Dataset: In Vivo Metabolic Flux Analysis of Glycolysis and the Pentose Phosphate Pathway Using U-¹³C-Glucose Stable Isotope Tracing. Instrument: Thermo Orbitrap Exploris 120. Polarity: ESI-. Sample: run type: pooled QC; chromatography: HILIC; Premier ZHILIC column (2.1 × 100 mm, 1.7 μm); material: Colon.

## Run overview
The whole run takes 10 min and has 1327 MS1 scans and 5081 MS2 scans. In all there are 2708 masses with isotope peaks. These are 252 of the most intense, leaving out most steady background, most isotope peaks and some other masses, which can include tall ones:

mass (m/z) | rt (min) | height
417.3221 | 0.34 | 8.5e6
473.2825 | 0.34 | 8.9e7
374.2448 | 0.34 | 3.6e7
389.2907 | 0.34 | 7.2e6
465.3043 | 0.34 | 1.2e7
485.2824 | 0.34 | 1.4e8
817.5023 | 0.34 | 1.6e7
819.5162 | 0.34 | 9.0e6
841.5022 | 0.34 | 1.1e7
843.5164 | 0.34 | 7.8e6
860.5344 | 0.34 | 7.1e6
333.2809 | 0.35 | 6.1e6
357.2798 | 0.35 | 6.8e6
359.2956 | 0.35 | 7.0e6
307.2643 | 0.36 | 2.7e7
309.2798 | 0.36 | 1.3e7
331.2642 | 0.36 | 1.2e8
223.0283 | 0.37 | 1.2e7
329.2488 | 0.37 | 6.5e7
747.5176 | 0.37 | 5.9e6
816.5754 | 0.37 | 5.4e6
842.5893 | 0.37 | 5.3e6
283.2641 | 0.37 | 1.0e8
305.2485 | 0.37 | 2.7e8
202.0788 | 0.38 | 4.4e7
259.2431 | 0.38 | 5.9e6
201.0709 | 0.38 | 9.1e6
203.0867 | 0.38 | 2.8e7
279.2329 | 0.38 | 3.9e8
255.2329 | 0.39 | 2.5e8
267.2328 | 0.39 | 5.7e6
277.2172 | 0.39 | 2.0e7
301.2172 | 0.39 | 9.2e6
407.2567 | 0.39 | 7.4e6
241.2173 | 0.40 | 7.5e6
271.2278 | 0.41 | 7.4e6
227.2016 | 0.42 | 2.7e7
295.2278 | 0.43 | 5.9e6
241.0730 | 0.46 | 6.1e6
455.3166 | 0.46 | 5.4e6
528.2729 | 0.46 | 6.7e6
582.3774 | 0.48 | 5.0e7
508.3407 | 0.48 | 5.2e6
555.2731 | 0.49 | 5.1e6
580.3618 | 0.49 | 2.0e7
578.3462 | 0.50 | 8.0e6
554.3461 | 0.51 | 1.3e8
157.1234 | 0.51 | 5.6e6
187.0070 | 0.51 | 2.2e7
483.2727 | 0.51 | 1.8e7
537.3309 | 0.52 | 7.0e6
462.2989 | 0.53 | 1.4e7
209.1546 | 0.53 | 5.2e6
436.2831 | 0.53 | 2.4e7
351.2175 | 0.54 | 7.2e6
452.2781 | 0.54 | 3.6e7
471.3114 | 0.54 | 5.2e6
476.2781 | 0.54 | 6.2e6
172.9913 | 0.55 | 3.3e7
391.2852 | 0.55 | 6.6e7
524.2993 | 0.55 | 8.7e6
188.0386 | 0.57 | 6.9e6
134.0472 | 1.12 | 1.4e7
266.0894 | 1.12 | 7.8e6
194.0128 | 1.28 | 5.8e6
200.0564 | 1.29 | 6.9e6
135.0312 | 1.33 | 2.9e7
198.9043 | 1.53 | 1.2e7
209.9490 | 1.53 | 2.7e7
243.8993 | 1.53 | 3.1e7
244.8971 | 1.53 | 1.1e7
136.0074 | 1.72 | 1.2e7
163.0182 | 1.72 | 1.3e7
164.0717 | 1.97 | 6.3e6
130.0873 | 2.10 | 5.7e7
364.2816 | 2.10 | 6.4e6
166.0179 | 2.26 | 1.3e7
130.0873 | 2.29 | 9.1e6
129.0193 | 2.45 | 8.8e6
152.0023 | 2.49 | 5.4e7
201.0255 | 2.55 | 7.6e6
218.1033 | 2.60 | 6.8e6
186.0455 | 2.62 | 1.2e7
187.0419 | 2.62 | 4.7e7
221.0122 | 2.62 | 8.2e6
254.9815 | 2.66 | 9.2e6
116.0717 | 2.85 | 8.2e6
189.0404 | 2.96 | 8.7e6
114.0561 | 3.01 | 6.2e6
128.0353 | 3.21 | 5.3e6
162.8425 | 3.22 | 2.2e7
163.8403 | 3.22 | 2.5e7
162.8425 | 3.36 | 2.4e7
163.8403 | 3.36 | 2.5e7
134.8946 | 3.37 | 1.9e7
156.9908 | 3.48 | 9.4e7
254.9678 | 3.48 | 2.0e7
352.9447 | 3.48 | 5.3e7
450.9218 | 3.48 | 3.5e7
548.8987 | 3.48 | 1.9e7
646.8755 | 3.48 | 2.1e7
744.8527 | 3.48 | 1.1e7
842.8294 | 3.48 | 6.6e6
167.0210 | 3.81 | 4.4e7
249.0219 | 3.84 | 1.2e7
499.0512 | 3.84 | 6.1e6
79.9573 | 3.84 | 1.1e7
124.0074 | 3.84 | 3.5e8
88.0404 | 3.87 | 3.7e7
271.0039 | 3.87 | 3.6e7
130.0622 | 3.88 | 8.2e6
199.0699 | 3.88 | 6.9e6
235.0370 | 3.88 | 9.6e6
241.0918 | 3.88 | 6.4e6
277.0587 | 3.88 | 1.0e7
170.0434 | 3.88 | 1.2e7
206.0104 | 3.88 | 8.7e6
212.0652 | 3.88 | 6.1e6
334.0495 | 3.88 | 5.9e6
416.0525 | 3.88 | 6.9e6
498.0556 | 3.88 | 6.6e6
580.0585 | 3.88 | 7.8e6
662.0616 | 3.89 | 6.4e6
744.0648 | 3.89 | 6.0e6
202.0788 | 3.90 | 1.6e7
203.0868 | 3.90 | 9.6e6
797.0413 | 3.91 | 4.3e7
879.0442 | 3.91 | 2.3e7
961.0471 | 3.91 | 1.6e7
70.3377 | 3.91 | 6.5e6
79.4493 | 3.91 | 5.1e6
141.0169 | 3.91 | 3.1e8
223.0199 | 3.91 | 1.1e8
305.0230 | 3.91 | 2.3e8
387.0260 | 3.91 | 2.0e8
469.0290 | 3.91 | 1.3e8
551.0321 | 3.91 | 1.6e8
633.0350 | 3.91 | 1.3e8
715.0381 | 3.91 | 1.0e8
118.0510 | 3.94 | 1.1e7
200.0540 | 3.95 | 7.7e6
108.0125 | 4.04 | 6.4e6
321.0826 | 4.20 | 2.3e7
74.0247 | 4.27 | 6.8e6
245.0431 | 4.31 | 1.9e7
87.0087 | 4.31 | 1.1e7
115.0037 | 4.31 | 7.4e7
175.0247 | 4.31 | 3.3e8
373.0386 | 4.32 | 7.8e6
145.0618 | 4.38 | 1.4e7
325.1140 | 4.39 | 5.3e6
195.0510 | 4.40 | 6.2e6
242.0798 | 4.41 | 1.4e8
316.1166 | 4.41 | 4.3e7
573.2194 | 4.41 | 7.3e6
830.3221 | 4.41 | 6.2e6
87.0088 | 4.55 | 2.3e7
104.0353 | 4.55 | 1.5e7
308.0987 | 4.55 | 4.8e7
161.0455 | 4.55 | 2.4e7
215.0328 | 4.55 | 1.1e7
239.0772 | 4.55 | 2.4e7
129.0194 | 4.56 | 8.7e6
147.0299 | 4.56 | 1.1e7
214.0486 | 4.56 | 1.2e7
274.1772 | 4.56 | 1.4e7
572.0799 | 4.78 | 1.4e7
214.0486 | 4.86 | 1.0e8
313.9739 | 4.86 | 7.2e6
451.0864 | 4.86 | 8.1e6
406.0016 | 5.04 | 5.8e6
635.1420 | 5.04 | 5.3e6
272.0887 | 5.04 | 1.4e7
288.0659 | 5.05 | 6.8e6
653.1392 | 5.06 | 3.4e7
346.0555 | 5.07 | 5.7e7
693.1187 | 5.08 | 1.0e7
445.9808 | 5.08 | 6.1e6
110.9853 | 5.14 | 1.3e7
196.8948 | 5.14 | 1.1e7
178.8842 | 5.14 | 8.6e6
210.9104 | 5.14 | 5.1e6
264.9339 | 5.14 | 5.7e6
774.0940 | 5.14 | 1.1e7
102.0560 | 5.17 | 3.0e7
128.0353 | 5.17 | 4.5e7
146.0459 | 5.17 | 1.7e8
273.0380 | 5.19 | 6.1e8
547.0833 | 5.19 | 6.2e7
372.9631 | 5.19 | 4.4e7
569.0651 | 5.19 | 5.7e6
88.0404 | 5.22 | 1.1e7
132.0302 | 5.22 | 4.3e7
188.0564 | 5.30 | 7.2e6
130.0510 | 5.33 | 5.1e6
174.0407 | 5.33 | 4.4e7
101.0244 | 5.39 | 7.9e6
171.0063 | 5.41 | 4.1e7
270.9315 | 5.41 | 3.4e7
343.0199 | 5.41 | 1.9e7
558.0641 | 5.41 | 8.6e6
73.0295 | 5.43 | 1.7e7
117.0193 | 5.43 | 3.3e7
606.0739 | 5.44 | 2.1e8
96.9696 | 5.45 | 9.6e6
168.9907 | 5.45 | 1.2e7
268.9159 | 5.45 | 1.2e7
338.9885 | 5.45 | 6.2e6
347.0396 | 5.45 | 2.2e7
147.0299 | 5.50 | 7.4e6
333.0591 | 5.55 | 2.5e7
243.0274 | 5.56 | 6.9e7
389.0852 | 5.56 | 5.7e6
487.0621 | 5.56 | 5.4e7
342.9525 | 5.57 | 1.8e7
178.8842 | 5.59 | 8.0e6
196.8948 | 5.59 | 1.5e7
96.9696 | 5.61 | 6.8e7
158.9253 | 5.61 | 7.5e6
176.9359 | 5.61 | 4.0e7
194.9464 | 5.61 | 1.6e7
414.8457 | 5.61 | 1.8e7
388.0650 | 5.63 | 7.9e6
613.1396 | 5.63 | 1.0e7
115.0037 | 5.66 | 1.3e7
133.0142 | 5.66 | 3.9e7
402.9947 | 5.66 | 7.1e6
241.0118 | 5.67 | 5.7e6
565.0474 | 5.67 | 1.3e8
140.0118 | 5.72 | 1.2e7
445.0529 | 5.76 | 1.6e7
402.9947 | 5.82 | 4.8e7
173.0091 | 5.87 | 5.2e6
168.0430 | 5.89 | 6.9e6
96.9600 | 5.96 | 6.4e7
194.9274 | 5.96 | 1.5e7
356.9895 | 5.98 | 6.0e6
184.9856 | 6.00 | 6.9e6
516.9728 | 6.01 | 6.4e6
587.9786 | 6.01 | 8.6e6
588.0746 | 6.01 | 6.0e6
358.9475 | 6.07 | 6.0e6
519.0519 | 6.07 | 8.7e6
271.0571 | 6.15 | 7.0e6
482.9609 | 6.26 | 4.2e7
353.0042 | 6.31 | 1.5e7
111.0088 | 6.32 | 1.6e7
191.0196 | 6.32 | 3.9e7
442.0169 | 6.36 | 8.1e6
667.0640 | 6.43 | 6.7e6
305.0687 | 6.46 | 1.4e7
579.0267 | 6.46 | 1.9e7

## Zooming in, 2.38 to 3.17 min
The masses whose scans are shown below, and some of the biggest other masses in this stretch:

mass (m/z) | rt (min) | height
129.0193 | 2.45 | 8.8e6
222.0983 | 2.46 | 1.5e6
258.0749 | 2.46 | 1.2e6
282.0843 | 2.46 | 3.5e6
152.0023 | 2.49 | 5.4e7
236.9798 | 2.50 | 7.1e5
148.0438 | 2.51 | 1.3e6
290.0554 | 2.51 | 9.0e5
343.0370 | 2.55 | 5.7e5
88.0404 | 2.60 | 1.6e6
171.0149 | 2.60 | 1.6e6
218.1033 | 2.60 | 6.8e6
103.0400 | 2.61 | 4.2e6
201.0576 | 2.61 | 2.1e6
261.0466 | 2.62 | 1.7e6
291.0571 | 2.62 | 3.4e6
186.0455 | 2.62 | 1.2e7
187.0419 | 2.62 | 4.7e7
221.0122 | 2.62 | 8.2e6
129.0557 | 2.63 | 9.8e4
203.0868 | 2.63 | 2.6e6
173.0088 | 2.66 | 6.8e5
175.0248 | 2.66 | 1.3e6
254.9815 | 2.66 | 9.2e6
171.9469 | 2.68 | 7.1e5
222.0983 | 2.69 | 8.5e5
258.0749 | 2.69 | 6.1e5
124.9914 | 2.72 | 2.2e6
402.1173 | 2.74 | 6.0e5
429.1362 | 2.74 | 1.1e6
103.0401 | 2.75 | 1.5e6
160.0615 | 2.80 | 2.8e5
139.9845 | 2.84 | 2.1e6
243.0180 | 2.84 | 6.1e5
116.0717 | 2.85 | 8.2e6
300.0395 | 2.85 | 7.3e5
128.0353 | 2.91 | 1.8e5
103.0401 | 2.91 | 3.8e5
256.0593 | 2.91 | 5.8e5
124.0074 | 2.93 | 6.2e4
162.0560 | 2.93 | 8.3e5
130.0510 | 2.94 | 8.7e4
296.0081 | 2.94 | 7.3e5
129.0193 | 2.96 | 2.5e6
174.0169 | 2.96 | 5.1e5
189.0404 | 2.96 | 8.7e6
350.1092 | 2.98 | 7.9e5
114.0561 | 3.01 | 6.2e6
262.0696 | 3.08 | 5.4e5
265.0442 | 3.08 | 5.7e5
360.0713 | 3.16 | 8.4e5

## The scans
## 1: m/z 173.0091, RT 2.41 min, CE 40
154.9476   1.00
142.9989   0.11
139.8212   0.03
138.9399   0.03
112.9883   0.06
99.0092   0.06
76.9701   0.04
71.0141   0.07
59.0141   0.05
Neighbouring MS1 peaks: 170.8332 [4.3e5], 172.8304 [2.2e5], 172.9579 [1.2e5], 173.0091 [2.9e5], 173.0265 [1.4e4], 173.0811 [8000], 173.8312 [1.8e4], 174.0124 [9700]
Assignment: The ion is C6H5O6-. A better scan would help confirm this. Some main peaks are unassigned, so the spectrum may be mixed. The spectrum may be mixed.

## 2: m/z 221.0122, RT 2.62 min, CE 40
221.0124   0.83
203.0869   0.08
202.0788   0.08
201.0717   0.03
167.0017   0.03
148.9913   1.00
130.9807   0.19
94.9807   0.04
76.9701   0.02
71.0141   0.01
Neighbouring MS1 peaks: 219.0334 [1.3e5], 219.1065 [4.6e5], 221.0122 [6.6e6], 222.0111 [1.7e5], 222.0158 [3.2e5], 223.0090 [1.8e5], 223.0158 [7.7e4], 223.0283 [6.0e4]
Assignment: Best formula C7H10O6S as [M-H]-; not identified further.
Peak formulas, by exact mass: 221.0124 = C7H9O6S- (precursor); 148.9913 = C4H5O4S- loss of C3H4O2; 130.9807 = C4H3O3S- loss of C3H6O3; 94.9807 = CH3O3S- loss of C6H6O3

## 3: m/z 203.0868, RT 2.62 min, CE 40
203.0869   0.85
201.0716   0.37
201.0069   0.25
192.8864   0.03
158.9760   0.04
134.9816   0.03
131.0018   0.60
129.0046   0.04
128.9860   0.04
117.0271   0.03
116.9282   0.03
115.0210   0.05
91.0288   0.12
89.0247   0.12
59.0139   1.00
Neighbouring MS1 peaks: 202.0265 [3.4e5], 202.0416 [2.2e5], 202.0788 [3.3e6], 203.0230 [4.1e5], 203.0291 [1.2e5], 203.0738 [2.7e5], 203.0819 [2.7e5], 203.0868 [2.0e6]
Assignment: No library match. Formula: undetermined. Low-mass fragments fit 59.0139 C2H3O2-.

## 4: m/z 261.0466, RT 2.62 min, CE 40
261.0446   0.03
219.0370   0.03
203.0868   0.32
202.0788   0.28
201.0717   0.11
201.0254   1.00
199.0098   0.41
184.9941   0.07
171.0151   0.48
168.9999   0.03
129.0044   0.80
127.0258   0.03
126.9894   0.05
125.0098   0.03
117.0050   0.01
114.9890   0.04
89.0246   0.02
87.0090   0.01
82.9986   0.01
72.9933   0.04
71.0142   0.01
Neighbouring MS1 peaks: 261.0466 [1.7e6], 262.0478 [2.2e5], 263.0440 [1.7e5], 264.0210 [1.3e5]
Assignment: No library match. Formula: undetermined. Mass differences fit C2H4O2 to 201.0254, C5H8O4 to 129.0044.

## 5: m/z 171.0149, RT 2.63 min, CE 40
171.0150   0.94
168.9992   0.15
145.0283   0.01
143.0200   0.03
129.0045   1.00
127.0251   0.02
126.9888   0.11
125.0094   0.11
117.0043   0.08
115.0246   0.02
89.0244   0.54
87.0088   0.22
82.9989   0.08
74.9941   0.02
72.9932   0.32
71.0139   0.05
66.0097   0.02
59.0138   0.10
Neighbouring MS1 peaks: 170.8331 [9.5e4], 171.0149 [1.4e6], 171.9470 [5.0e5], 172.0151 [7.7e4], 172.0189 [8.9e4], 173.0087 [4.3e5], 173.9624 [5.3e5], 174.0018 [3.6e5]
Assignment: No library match. Formula: undetermined. Mass differences fit C2H2O to 129.0045, CH2O2 to 125.0094.

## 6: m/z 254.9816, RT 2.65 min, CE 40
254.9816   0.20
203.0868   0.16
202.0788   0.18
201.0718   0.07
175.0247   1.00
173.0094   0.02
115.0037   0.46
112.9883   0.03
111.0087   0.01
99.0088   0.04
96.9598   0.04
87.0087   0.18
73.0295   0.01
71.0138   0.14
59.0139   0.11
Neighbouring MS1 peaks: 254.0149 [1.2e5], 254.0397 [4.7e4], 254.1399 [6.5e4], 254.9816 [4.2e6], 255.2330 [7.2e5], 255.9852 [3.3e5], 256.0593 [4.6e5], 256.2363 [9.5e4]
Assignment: C6H7O9S-; most likely C6H8O9S as [M-H]-. No structure assigned. (p = 0.98).
Chance of each structure for C6H8O9S [M-H]-: ascorbic acid 2-sulfate, O=C1OC(C(O)CO)C(O)=C1OS(=O)(=O)O (0.09); Ascorbic acid 3-sulfate, O=C1OC(C(O)CO)C(OS(=O)(=O)O)=C1O (0.09); other (0.82)
Peak formulas, by exact mass: 254.9816 = C6H7O9S- (precursor); 175.0247 = C6H7O6- loss of SO3; 115.0037 = C4H3O4- loss of C2H4O5S; 87.0087 = C3H3O3- loss of C3H4O6S; 71.0138 = C3H3O2- loss of C3H4O7S; 59.0139 = C2H3O2- loss of C4H4O7S

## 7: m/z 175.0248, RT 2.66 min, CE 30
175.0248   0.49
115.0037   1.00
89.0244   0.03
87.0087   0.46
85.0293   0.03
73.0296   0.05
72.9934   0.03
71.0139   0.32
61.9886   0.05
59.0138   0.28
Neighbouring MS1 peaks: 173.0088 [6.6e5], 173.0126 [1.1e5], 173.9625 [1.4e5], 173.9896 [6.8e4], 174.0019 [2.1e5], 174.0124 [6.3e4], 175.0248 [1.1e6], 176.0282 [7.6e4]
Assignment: Elutes with scan 6, which has this ion among its fragments, so it may be a piece formed before the scan. Going by this scan only: Neutral formula C6H8O6 ([M-H]-); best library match Ascorbic acid, SMILES O=C1OC(C(O)CO)C(O)=C1O. The isomer OCC(O)c1oc(O)c(O)c1O fits about as well. Compound class: Organoheterocyclic compounds > Dihydrofurans.
Peak formulas, by exact mass: 175.0248 = C6H7O6- (precursor); 115.0037 = C4H3O4- loss of C2H4O2; 87.0087 = C3H3O3- loss of C3H4O3; 85.0293 = C4H5O2- loss of C2H2O4; 73.0296 = C3H5O2- loss of C3H2O4; 72.9934 = C2HO3- loss of C4H6O3; 71.0139 = C3H3O2- loss of C3H4O4; 59.0138 = C2H3O2- loss of C4H4O4

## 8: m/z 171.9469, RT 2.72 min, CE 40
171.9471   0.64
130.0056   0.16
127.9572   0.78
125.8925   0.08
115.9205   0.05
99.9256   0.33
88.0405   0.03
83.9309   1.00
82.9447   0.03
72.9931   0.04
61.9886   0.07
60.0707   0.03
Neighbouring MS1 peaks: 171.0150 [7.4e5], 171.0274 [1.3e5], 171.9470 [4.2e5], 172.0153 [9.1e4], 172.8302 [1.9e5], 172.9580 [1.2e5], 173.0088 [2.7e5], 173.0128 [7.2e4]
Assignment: Likely inorganic or metal-containing ion. (p = 0.80)

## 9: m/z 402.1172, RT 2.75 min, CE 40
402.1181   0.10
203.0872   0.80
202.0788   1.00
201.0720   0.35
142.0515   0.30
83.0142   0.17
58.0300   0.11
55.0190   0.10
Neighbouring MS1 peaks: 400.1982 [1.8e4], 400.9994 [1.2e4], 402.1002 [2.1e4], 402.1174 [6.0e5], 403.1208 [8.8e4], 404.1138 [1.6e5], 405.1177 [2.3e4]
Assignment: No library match. Candidate ion formulas, none certain: C13H25NO11P-, score 0.33; C21H21FNO4S-, score 0.10. Low-mass fragments fit 142.0515 C6H8NO3-, 83.0142 C4H3O2-, 58.0300 C2H4NO-, 55.0190 C3H3O-.

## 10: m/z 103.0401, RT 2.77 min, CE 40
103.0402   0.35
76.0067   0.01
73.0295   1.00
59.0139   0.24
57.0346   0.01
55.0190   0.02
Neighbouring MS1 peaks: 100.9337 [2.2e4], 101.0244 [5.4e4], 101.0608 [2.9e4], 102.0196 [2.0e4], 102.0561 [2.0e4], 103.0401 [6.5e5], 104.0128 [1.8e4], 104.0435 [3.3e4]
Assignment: The ion is C4H7O3-. (p = 1.00).
Peak formulas, by exact mass: 103.0402 = C4H7O3- (precursor); 73.0295 = C3H5O2- loss of CH2O; 59.0139 = C2H3O2- loss of C2H4O

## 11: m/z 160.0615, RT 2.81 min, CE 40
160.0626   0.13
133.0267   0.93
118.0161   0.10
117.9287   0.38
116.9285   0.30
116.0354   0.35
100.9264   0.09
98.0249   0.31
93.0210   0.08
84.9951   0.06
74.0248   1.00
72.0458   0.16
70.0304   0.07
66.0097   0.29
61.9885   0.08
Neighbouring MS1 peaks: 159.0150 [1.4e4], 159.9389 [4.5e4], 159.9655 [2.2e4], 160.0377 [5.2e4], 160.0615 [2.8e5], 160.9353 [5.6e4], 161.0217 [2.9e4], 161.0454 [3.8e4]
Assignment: The ion is C6H10NO4-.

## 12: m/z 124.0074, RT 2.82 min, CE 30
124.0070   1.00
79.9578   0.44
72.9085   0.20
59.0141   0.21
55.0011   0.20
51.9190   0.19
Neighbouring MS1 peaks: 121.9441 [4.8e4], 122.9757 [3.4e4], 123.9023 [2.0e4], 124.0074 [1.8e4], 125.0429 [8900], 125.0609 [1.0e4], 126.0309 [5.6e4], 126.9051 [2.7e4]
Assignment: C2H6NO3S-; most likely C2H7NO3S as [M-H]-. No structure assigned. (p = 0.91).
Chance of each structure for C2H7NO3S [M-H]-: Taurine, NCCS(=O)(=O)O (0.48); dimethylsulfamic acid, CN(C)S(=O)(=O)O (0.05); other (0.47)
Peak formulas, by exact mass: 124.0070 = C2H6NO3S- (precursor); 59.0141 = C2H3O2- loss of H3NOS

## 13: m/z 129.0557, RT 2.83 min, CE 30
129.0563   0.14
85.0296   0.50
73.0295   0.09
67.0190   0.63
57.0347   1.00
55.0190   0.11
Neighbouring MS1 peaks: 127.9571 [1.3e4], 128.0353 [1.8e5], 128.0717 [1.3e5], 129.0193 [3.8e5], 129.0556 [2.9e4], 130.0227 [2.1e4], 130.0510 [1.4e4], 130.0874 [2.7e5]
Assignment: The ion is C6H9O3-. (p = 1.00).
Peak formulas, by exact mass: 129.0563 = C6H9O3- (precursor); 85.0296 = C4H5O2- loss of C2H4O; 73.0295 = C3H5O2- loss of C3H4O; 67.0190 = C4H3O- loss of C2H6O2; 57.0347 = C3H5O- loss of C3H4O2; 55.0190 = C3H3O- loss of C3H6O2

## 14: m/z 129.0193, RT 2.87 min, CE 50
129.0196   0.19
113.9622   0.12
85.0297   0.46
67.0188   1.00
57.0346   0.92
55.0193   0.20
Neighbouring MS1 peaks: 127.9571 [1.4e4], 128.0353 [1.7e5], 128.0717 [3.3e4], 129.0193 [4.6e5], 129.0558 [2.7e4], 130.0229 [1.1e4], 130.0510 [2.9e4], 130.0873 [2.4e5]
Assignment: The ion is C5H5O4-. (p = 1.00).
Peak formulas, by exact mass: 129.0196 = C5H5O4- (precursor); 85.0297 = C4H5O2- loss of CO2; 67.0188 = C4H3O- loss of CH2O3; 57.0346 = C3H5O- loss of C2O3; 55.0193 = C3H3O- loss of C2H2O3

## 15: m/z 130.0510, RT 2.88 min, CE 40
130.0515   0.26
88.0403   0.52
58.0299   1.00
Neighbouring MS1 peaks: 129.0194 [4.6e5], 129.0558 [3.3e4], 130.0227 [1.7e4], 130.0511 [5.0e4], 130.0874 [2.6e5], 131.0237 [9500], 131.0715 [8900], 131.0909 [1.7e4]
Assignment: The ion is C5H8NO3-. (p = 1.00). Likely class: Carboxylic acids and derivatives.
Peak formulas, by exact mass: 130.0515 = C5H8NO3- (precursor); 88.0403 = C3H6NO2- loss of C2H2O; 58.0299 = C2H4NO- loss of C3H4O2

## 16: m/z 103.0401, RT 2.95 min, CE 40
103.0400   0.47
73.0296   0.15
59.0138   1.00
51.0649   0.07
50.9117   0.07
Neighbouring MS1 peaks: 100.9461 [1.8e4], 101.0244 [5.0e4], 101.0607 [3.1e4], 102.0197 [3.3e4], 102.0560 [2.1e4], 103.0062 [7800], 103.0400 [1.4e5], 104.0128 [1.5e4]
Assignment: The ion is C4H7O3-. (p = 0.99).
Peak formulas, by exact mass: 103.0400 = C4H7O3- (precursor); 73.0296 = C3H5O2- loss of CH2O; 59.0138 = C2H3O2- loss of C2H4O

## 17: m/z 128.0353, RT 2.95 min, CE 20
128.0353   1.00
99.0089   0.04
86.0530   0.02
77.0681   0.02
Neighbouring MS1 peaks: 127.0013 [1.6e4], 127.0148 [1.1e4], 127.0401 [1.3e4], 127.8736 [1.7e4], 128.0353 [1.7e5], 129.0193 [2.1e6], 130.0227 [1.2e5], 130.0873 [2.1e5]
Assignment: The ion is C5H6NO3-. (p = 1.00).
Peak formulas, by exact mass: 128.0353 = C5H6NO3- (precursor); 99.0089 = C4H3O3- loss of CH3N

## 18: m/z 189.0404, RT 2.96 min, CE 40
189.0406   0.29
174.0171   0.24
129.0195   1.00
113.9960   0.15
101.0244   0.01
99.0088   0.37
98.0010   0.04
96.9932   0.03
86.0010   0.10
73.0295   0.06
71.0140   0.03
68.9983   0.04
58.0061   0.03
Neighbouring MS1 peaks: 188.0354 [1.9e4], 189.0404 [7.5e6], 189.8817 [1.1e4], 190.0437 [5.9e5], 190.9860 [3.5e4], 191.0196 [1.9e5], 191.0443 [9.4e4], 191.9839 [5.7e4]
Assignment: The ion is C7H9O6-. (p = 1.00).
Peak formulas, by exact mass: 189.0406 = C7H9O6- (precursor); 174.0171 = C6H6O6-•; 129.0195 = C5H5O4- loss of C2H4O2; 113.9960 = C4H2O4-•; 99.0088 = C4H3O3- loss of C3H6O3; 73.0295 = C3H5O2- loss of C4H4O4

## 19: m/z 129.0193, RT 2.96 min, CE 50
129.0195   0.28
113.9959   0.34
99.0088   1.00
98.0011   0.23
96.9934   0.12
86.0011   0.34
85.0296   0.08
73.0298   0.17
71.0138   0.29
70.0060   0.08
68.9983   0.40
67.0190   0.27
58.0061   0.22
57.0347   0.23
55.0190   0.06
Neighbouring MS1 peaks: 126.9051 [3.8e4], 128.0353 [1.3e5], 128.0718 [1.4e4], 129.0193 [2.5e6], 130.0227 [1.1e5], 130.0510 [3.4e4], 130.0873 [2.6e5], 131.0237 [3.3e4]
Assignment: The ion is C5H5O4-. (p = 1.00).
Peak formulas, by exact mass: 129.0195 = C5H5O4- (precursor); 113.9959 = C4H2O4-•; 99.0088 = C4H3O3- loss of CH2O; 98.0011 = C4H2O3-•; 96.9934 = C4HO3- loss of CH4O; 85.0296 = C4H5O2- loss of CO2; 73.0298 = C3H5O2- loss of C2O2; 71.0138 = C3H3O2- loss of C2H2O2; 68.9983 = C3HO2- loss of C2H4O2; 67.0190 = C4H3O- loss of CH2O3; 57.0347 = C3H5O- loss of C2O3; 55.0190 = C3H3O- loss of C2H2O3

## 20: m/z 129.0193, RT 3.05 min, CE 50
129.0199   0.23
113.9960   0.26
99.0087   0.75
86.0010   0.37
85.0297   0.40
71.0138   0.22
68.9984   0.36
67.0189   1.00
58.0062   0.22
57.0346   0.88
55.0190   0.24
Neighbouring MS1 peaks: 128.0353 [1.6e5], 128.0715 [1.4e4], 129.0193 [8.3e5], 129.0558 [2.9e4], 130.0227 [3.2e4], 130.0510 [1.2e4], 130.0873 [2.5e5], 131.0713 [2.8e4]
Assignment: The ion is C5H5O4-. (p = 1.00).
Peak formulas, by exact mass: 129.0199 = C5H5O4- (precursor); 113.9960 = C4H2O4-•; 99.0087 = C4H3O3- loss of CH2O; 85.0297 = C4H5O2- loss of CO2; 71.0138 = C3H3O2- loss of C2H2O2; 68.9984 = C3HO2- loss of C2H4O2; 67.0189 = C4H3O- loss of CH2O3; 57.0346 = C3H5O- loss of C2O3; 55.0190 = C3H3O- loss of C2H2O3

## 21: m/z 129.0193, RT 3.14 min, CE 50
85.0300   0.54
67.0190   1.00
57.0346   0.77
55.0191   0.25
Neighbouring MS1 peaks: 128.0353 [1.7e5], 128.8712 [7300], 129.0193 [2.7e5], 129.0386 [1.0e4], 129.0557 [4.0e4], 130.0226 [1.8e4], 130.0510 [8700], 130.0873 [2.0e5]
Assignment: The ion is C5H5O4-. (p = 1.00).
Peak formulas, by exact mass: 85.0300 = C4H5O2- loss of CO2; 67.0190 = C4H3O- loss of CH2O3; 57.0346 = C3H5O- loss of C2O3; 55.0191 = C3H3O- loss of C2H2O3

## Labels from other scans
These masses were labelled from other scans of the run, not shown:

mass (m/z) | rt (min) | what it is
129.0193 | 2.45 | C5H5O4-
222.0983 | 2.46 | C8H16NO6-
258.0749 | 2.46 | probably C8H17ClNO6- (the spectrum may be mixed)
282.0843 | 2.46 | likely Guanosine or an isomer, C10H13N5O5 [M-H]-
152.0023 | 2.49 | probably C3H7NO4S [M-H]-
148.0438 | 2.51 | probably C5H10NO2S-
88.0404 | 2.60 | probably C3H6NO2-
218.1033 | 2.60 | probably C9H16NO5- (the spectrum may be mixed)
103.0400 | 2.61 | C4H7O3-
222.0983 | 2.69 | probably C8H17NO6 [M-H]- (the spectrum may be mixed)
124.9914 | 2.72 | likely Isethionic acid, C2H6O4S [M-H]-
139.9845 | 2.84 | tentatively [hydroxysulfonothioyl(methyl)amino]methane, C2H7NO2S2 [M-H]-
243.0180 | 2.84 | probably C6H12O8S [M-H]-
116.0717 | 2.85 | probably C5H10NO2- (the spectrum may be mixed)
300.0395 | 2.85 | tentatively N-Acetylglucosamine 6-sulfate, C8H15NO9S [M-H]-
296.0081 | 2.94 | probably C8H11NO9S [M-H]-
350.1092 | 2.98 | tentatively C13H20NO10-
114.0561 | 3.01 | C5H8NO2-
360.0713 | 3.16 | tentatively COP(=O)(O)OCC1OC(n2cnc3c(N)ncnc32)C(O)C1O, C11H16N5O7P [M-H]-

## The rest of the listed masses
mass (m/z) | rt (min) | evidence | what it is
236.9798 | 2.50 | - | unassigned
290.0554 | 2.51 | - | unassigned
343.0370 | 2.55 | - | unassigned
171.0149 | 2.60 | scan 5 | unassigned
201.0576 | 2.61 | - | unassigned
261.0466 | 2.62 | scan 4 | unassigned
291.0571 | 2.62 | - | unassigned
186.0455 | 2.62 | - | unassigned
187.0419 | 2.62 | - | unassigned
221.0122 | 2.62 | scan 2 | probably C7H10O6S [M-H]-
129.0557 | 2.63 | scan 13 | C6H9O3-
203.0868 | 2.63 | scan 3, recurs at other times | unassigned (perhaps background, or a peak's tail)
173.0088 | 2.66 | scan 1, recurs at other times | probably C6H5O6- (the spectrum may be mixed) (perhaps background, or a peak's tail)
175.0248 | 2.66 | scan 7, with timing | putatively Ascorbic acid or an isomer, C6H8O6 [M-H]-, though it may just be an in-source fragment of the molecule that gives 254.9815 (C6H8O9S)
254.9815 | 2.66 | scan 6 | probably C6H8O9S [M-H]-
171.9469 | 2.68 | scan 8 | probably an inorganic or metal-containing ion
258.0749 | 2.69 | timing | probably [M+Cl]- of the molecule that gives 222.0983 (C8H17NO6)
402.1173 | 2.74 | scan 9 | unassigned
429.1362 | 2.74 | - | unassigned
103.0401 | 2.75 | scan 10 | C4H7O3-
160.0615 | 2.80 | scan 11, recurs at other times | probably C6H10NO4- (perhaps background, or a peak's tail)
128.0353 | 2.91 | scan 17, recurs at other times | C5H6NO3- (perhaps background, or a peak's tail)
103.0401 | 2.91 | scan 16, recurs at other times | C4H7O3- (perhaps background, or a peak's tail)
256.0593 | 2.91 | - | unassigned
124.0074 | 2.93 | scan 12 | probably C2H7NO3S [M-H]-
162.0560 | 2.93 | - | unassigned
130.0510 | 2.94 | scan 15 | C5H8NO3-
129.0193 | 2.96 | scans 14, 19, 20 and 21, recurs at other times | C5H5O4- (perhaps background, or a peak's tail)
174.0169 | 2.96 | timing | probably an in-source fragment of the molecule that gives 189.0404 (C7H9O6-)
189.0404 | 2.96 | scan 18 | C7H9O6-
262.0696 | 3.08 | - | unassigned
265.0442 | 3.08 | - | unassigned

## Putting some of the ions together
- At 2.69 min, 2 masses probably come from one molecule, C8H17NO6: 222.0983 [M-H]- and 258.0749 [M+Cl]-.